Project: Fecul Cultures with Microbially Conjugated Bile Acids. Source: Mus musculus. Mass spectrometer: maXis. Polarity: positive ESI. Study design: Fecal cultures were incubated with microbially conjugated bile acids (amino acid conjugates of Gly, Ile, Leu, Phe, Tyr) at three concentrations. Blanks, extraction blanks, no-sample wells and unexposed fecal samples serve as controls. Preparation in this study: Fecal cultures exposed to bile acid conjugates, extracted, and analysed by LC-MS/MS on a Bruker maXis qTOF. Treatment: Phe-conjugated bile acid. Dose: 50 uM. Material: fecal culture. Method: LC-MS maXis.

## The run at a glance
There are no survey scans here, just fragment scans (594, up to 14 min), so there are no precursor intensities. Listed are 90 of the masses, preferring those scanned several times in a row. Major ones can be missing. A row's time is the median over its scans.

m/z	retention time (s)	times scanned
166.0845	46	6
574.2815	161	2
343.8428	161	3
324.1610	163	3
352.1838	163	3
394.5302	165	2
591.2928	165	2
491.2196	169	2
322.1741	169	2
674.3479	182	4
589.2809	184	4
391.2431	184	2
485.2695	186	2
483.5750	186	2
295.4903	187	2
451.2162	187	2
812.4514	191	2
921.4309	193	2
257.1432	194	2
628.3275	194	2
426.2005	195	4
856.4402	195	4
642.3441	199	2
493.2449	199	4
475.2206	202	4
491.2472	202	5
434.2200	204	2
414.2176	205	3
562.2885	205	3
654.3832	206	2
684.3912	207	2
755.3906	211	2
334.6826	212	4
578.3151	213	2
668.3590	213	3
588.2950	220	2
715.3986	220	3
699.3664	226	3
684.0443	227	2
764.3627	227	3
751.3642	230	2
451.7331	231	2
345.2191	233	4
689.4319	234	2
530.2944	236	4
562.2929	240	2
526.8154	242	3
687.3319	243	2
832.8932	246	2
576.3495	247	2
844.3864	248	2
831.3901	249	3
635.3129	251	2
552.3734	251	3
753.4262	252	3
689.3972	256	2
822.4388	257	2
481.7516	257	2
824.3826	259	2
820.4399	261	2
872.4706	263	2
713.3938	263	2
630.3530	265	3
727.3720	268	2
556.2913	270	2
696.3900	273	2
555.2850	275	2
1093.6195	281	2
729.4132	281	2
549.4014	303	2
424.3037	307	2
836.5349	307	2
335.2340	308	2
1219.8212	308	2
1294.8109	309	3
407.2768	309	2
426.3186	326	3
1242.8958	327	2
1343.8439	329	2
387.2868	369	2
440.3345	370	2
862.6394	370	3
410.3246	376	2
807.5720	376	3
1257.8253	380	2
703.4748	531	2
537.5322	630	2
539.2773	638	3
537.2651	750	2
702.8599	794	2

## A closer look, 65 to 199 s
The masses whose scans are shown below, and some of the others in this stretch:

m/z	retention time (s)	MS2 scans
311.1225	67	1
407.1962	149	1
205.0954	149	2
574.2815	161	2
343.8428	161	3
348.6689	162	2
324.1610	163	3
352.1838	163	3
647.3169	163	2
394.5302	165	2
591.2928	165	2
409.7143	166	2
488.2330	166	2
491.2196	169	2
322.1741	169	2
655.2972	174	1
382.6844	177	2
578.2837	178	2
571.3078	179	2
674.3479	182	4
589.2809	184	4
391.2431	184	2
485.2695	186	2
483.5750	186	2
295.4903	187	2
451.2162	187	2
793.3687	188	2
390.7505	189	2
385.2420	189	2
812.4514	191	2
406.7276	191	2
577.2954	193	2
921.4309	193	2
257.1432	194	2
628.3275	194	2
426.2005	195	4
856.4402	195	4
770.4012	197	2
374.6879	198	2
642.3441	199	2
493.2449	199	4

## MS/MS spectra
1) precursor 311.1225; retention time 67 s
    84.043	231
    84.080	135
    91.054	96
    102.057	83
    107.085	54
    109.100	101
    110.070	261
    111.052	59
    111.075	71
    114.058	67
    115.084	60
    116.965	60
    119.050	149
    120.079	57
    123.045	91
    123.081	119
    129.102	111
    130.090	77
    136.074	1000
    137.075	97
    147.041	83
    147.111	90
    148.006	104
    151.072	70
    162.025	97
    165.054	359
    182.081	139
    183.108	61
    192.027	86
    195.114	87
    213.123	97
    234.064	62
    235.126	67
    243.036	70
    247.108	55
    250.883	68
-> [M+H]+ of C14H18N2O6; best candidate, uncertain: Glutamyltyrosine, NC(CCC(=O)NC(Cc1ccc(O)cc1)C(=O)O)C(=O)O. Confidence 0.54.
Candidates for C14H18N2O6 [M+H]+, with the chance of each:
- Glutamyltyrosine, NC(CCC(=O)NC(Cc1ccc(O)cc1)C(=O)O)C(=O)O, p=0.54
- alpha-Glutamyl-Tyrosine, NC(CCC(=O)O)C(=O)NC(Cc1ccc(O)cc1)C(=O)O, p=0.33
- tyrosylglutamic acid, NC(Cc1ccc(O)cc1)C(=O)NC(CCC(=O)O)C(=O)O, p=0.04
- not listed, p=0.09
Annotated peaks:
- 247.108 C13H15N2O3+ loss of CH2O2 + H2O
- 213.123 C10H17N2O3+ loss of C4H2O3
- 192.027 C9H6NO4+
- 182.081 C9H12NO3+
- 165.054 C9H9O3+
- 147.111 C6H15N2O2+
- 136.074 C8H10NO+
- 129.102 C6H13N2O+
- 120.079 C8H10N+
- 115.084 C5H11N2O+
- 109.100 C8H13+
- 107.085 C8H11+
- 91.054 C7H7+
- 84.080 C5H10N+
- 84.043 C4H6NO+

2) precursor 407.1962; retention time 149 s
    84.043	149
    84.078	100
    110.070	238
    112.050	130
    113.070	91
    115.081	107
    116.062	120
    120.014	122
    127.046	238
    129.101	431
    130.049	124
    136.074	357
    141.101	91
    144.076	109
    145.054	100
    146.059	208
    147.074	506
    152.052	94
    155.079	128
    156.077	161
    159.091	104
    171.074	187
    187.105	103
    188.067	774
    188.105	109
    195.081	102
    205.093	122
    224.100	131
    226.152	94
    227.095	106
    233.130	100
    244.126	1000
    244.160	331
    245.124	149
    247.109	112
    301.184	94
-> By mass alone: 147.074 C5H11N2O3+, 130.049 C5H8NO3+, 113.070 C5H9N2O+. Formula: undetermined. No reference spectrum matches.

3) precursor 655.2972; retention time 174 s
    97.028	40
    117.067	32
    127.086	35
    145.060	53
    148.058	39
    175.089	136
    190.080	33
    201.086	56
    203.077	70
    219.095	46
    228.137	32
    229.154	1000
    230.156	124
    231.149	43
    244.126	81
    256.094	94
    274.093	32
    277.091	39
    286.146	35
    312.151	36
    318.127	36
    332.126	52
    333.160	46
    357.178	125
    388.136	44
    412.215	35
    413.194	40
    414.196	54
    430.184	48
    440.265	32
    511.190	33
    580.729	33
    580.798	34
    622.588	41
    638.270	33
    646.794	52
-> Formula candidates: C30H47N4O10S+ 0.08. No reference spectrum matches.

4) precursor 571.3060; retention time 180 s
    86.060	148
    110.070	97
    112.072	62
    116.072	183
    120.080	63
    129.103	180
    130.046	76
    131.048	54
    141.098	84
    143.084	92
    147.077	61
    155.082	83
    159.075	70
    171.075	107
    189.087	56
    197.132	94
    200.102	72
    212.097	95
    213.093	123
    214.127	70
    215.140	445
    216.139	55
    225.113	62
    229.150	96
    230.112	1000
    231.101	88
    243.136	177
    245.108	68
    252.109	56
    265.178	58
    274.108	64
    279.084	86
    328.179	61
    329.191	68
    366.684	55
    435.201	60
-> C25H43N6O9+; most likely C25H42N6O9 as [M+H]+. No structure assigned. Confidence 0.92. Class: Polypeptides. A better scan would help confirm this.
Candidates for C25H42N6O9 [M+H]+, with the chance of each:
- CCC(C)C(NC(=O)C(N)CCC(=O)O)C(=O)NC(C(=O)N1CCCC1C(=O)NC(CC(N)=O)C(=O)O)C(C)C, p=0.44
- not listed, p=0.56
Annotated peaks:
- 328.179 C10H26N5O7+
- 265.178 C16H25O3+
- 245.108 C5H17N4O7+
- 243.136 C16H19O2+
- 230.112 C9H16N3O4+
- 215.140 C15H19O+
- 214.127 C8H16N5O2+
- 200.102 C8H14N3O3+
- 197.132 C15H17+
- 171.075 C7H11N2O3+
- 159.075 C6H11N2O3+
- 143.084 C11H11+
- 131.048 C9H7O+
- 120.080 C8H10N+
- 110.070 C5H8N3+
- 86.060 C4H8NO+

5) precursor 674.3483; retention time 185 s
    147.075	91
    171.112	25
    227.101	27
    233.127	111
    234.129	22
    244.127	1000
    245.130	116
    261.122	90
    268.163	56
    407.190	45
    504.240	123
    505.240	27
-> [M+H]+ of C32H47N7O9; a weak lead is CC(N)C(=O)NC(C(=O)N1CCCC1C(=O)NC(Cc1ccc(O)cc1)C(=O)N1CCCC1C(=O)NC(CCC(N)=O)C(=O)O)C(C)C or something close to it. Confidence 0.50.
Annotated peaks:
- 268.163 C13H22N3O3+
- 261.122 C14H17N2O3+
- 233.127 C13H17N2O2+
- 147.075 C5H11N2O3+

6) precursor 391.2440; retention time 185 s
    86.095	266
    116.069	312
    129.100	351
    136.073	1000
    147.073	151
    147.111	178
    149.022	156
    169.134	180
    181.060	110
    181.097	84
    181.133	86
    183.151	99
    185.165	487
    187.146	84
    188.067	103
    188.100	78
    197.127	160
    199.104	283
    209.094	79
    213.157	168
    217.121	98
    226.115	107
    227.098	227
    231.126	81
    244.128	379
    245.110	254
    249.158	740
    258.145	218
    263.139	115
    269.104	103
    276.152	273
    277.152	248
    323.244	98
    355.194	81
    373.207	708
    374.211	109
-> By mass alone: 147.111 C6H15N2O2+, 116.069 C5H10NO2+, 86.095 C5H12N+. Formula: undetermined. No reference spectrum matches.

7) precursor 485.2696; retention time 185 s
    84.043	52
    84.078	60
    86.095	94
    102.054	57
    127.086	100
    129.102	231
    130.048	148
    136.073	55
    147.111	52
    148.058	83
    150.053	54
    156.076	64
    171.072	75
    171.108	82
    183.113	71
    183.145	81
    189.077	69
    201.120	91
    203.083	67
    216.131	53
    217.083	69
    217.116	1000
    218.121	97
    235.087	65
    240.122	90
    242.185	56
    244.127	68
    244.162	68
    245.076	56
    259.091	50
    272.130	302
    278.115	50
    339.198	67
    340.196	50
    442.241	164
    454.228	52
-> Tentative composition C21H37N6O7+. The call may need more than this one scan. Confidence 0.61.
Annotated peaks:
- 454.228 C20H32N5O7+ loss of CH5N
- 340.196 C15H26N5O4+
- 278.115 C18H16NO2+
- 244.127 C10H18N3O4+
- 242.185 C12H24N3O2+
- 216.131 C9H18N3O3+
- 203.083 C16H11+
- 156.076 C6H10N3O2+
- 150.053 C8H8NO2+
- 147.111 C6H15N2O2+
- 130.048 C5H8NO3+
- 129.102 C6H13N2O+
- 127.086 C6H11N2O+
- 102.054 C4H8NO2+
- 86.095 C5H12N+
- 84.043 C4H6NO+

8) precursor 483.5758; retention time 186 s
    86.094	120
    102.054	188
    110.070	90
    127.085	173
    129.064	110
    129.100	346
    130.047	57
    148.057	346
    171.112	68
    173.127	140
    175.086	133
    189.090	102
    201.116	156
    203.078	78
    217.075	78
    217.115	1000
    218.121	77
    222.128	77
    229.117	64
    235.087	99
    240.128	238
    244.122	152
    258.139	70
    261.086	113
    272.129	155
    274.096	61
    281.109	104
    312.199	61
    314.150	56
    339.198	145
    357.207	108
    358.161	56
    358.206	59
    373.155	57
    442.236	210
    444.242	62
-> By mass alone: 102.054 C4H8NO2+, 86.094 C5H12N+. Formula: undetermined. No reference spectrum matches.

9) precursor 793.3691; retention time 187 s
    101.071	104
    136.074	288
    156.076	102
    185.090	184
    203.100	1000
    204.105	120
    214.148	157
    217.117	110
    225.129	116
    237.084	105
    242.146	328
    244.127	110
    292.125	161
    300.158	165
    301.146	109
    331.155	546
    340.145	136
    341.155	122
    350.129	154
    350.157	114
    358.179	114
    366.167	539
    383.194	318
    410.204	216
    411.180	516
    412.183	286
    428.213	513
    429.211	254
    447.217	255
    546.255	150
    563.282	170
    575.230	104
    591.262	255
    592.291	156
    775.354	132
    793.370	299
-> Tentative composition C35H53N8O13+. Confidence 0.69.
Annotated peaks:
- 793.370 C35H53N8O13+ (precursor)
- 775.354 C35H51N8O12+ loss of H2O
- 185.090 C8H13N2O3+
- 156.076 C6H10N3O2+
- 136.074 C8H10NO+
- 101.071 C4H9N2O+

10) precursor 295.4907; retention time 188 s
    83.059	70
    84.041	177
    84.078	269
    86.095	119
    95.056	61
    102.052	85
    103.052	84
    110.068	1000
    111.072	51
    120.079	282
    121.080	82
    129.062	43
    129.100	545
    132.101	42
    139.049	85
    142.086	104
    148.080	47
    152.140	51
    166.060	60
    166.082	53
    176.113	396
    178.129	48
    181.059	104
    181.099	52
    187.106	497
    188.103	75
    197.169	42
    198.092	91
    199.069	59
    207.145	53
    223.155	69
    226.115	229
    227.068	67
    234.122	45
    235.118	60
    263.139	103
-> By mass alone: 86.095 C5H12N+. Formula: undetermined. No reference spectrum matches.

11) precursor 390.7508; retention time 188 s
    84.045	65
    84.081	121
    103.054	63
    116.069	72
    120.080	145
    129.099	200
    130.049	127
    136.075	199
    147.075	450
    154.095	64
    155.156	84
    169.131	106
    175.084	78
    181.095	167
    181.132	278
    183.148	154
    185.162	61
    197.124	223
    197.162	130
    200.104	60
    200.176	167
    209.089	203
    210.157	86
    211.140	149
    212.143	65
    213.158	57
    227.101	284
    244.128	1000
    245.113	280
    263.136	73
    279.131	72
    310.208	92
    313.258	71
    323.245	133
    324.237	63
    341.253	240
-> By mass alone: 130.049 C5H8NO3+, 120.080 C8H10N+, 116.069 C5H10NO2+, 103.054 C8H7+, 84.081 C5H10N+, 84.045 C4H6NO+. Formula: undetermined. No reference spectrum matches.

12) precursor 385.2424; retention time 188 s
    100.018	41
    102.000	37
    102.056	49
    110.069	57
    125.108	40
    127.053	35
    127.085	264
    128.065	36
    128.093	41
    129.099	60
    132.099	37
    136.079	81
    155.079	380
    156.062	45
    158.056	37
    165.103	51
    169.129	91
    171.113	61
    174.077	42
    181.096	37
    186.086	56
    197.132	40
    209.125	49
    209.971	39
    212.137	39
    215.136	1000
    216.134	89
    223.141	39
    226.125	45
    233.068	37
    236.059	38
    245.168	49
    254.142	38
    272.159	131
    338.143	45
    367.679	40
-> Tentative composition C18H33N4O5+. Confidence 0.56.
Annotated peaks:
- 272.159 C12H22N3O4+
- 215.136 C10H19N2O3+
- 209.125 C11H17N2O2+
- 186.086 C7H12N3O3+
- 155.079 C7H11N2O2+
- 127.085 C6H11N2O+

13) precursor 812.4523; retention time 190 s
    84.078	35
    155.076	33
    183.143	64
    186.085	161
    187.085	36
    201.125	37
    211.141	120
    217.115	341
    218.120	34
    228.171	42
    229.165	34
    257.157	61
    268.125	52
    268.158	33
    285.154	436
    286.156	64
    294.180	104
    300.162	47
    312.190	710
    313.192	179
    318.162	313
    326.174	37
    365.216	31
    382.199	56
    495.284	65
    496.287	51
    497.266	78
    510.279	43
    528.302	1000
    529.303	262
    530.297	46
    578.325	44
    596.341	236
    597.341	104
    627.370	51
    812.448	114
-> C36H62N9O12+; most likely C36H61N9O12 as [M+H]+. No structure assigned. Confidence 0.78.
Annotated peaks:
- 812.448 C36H62N9O12+ (precursor)
- 228.171 C16H22N+
- 186.085 C7H12N3O3+

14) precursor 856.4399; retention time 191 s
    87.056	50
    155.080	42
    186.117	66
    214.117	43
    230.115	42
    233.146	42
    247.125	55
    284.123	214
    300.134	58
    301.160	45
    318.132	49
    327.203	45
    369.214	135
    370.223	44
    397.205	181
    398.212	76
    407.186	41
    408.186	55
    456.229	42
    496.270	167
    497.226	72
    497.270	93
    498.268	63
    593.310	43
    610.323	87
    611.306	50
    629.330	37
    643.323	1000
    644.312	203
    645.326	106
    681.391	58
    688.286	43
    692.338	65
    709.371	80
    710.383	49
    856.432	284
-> C37H62N9O14+; most likely C37H61N9O14 as [M+H]+. No structure assigned. Confidence 0.78. Class: Carboxylic acids and derivatives. A better scan would help confirm this.
Annotated peaks:
- 856.432 C37H62N9O14+ (precursor)
- 230.115 C14H16NO2+
- 214.117 C9H16N3O3+
- 155.080 C7H11N2O2+
- 87.056 C3H7N2O+

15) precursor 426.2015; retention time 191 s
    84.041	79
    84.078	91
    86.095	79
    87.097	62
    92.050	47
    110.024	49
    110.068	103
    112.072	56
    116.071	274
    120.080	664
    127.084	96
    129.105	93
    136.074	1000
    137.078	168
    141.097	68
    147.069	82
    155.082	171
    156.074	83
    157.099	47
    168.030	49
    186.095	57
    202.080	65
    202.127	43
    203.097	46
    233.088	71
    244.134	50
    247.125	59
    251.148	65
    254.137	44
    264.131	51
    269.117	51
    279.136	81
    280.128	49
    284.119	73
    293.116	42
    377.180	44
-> [M+H]+ of C23H27N3O5; a weak lead is Phe-Tyr-Pro, NC(Cc1ccccc1)C(=O)NC(Cc1ccc(O)cc1)C(=O)N1CCCC1C(=O)O or something close to it. Confidence 0.55. Class: Carboxylic acids and derivatives. A better scan would help confirm this.
Annotated peaks:
- 293.116 C19H17O3+
- 284.119 C12H18N3O5+
- 280.128 C13H18N3O4+
- 279.136 C19H19O2+
- 264.131 C13H18N3O3+
- 254.137 C13H20NO4+
- 247.125 C10H19N2O5+
- 202.080 C7H12N3O4+
- 157.099 C12H13+
- 156.074 C6H10N3O2+
- 136.074 C8H10NO+
- 127.084 C6H11N2O+
- 120.080 C8H10N+
- 116.071 C5H10NO2+
- 92.050 C6H6N+
- 86.095 C5H12N+

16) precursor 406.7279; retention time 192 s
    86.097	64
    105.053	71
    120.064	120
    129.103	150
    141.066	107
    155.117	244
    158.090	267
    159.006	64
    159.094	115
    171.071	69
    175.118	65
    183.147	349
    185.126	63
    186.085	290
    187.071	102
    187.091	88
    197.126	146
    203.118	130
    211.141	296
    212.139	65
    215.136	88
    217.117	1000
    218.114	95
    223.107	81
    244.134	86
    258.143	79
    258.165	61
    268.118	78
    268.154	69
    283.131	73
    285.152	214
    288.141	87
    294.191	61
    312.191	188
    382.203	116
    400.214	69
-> By mass alone: 120.064 C4H10NO3+, 105.053 C4H9O3+. Formula: undetermined. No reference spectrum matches.

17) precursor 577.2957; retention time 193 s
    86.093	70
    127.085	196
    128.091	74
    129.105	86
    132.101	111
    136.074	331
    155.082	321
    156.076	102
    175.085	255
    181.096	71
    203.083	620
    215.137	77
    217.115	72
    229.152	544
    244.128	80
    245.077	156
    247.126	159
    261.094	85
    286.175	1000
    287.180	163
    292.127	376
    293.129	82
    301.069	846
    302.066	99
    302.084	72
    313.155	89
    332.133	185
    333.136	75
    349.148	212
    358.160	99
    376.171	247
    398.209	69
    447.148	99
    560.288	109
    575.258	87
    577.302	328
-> C27H41N6O8+; most likely C27H40N6O8 as [M+H]+. No structure assigned. Confidence 0.86. Class: Polypeptides.
Candidates for C27H40N6O8 [M+H]+, with the chance of each:
- CC(C)CC(NC(=O)C1CCCN1C(=O)CNC(=O)C(CCC(N)=O)NC(=O)C(N)Cc1ccc(O)cc1)C(=O)O (in silico), p=0.08
- CCC(C)C(NC(=O)C1CCCN1C(=O)CNC(=O)C(CCC(N)=O)NC(=O)C(N)Cc1ccc(O)cc1)C(=O)O (in silico), p=0.03
- not listed, p=0.89
Annotated peaks:
- 447.148 C20H23N4O8+
- 349.148 C16H21N4O5+
- 292.127 C14H18N3O4+
- 244.128 C10H18N3O4+
- 229.152 C11H21N2O3+
- 217.115 C9H17N2O4+
- 215.137 C10H19N2O3+
- 203.083 C16H11+
- 181.096 C9H13N2O2+
- 175.085 C10H11N2O+
- 156.076 C6H10N3O2+
- 136.074 C8H10NO+
- 132.101 C6H14NO2+
- 127.085 C6H11N2O+

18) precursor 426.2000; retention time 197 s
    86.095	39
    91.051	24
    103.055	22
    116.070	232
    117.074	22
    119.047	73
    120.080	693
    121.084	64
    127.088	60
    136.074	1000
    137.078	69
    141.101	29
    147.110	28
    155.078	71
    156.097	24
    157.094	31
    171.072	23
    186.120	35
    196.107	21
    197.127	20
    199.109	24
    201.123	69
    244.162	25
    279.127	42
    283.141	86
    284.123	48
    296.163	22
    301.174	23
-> [M+H]+ of C23H27N3O5; a weak lead is Phe-Tyr-Pro, NC(Cc1ccccc1)C(=O)NC(Cc1ccc(O)cc1)C(=O)N1CCCC1C(=O)O or something close to it. Confidence 0.60. Class: Carboxylic acids and derivatives.
Annotated peaks:
- 284.123 C12H18N3O5+
- 283.141 C17H19N2O2+
- 201.123 C9H17N2O3+
- 136.074 C8H10NO+
- 120.080 C8H10N+
- 119.047 C8H7O+
- 116.070 C5H10NO2+

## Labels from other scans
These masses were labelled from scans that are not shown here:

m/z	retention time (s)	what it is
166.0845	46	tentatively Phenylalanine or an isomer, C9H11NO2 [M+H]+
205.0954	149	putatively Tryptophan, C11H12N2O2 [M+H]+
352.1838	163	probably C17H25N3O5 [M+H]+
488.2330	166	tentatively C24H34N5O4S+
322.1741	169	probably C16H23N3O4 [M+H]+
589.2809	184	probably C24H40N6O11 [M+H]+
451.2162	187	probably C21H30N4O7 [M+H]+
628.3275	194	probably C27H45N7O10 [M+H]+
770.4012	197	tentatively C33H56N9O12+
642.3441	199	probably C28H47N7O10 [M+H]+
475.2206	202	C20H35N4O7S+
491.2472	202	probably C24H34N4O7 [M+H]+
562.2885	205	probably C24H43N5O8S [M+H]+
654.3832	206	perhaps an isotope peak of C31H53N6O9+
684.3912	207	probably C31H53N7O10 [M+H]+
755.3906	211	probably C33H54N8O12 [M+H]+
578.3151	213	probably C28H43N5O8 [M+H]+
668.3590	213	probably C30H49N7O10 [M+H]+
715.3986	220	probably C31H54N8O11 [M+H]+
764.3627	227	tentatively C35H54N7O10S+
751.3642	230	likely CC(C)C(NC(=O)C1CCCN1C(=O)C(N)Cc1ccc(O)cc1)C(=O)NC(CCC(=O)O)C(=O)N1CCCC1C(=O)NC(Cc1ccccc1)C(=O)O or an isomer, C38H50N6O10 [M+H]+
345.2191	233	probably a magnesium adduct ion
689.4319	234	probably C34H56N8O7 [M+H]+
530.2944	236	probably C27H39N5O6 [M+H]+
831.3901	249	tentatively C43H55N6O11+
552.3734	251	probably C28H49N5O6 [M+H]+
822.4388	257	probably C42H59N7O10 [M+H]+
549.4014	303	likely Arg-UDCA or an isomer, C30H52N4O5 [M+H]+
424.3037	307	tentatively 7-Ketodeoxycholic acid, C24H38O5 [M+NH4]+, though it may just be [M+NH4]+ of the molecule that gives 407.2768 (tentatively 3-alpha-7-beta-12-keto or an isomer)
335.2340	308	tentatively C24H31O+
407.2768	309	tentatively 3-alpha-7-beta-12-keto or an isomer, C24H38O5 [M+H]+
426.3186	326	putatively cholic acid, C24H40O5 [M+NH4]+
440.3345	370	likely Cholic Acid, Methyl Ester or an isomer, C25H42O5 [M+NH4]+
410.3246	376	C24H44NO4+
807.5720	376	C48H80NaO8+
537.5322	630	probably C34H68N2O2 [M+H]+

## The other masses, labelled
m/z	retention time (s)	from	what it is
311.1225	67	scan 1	tentatively Glutamyltyrosine, C14H18N2O6 [M+H]+
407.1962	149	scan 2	unassigned
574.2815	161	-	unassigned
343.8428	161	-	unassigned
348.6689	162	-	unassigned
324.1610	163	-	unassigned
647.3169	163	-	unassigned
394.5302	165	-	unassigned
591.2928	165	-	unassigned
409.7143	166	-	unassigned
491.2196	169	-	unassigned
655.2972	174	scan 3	unassigned
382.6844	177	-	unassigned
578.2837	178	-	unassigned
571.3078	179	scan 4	probably C25H42N6O9 [M+H]+
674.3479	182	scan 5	tentatively CC(N)C(=O)NC(C(=O)N1CCCC1C(=O)NC(Cc1ccc(O)cc1)C(=O)N1CCCC1C(=O)NC(CCC(N)=O)C(=O)O)C(C)C or an isomer, C32H47N7O9 [M+H]+
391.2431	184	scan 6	unassigned
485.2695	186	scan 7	tentatively C21H37N6O7+
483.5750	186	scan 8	unassigned
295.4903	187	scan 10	unassigned
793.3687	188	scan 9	tentatively C35H53N8O13+
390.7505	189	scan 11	unassigned
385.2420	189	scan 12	tentatively C18H33N4O5+
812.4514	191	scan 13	probably C36H61N9O12 [M+H]+
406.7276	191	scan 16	unassigned
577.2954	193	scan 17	probably C27H40N6O8 [M+H]+
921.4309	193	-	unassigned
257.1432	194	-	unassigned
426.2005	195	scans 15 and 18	tentatively Phe-Tyr-Pro or an isomer, C23H27N3O5 [M+H]+
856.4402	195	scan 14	probably C37H61N9O14 [M+H]+
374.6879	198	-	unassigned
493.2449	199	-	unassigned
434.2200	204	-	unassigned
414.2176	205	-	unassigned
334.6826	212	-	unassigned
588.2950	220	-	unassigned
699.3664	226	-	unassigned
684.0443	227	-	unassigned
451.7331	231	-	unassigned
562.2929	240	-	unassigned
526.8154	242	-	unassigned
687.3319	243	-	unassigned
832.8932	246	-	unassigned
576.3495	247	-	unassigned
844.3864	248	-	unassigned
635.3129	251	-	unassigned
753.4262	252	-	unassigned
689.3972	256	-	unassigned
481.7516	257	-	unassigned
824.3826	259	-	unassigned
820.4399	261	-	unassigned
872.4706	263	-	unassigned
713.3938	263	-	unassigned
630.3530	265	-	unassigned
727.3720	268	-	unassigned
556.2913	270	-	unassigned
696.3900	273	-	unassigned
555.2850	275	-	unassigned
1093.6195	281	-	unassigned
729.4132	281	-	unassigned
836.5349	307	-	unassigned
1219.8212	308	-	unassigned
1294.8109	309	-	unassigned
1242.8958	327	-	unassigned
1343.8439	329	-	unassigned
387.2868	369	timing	probably [M+H-2H2O]+ of the molecule that gives 440.3345 (likely Cholic Acid, Methyl Ester or an isomer)
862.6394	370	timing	probably [2M+NH4]+ of the molecule that gives 440.3345 (likely Cholic Acid, Methyl Ester or an isomer)
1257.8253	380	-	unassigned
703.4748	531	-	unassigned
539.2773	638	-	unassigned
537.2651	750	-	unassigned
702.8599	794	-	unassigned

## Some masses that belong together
- At 370 s, 3 masses probably come from one molecule, likely Cholic Acid, Methyl Ester or an isomer (C25H42O5): 440.3345 [M+NH4]+, 387.2868 [M+H-2H2O]+ and 862.6394 [2M+NH4]+.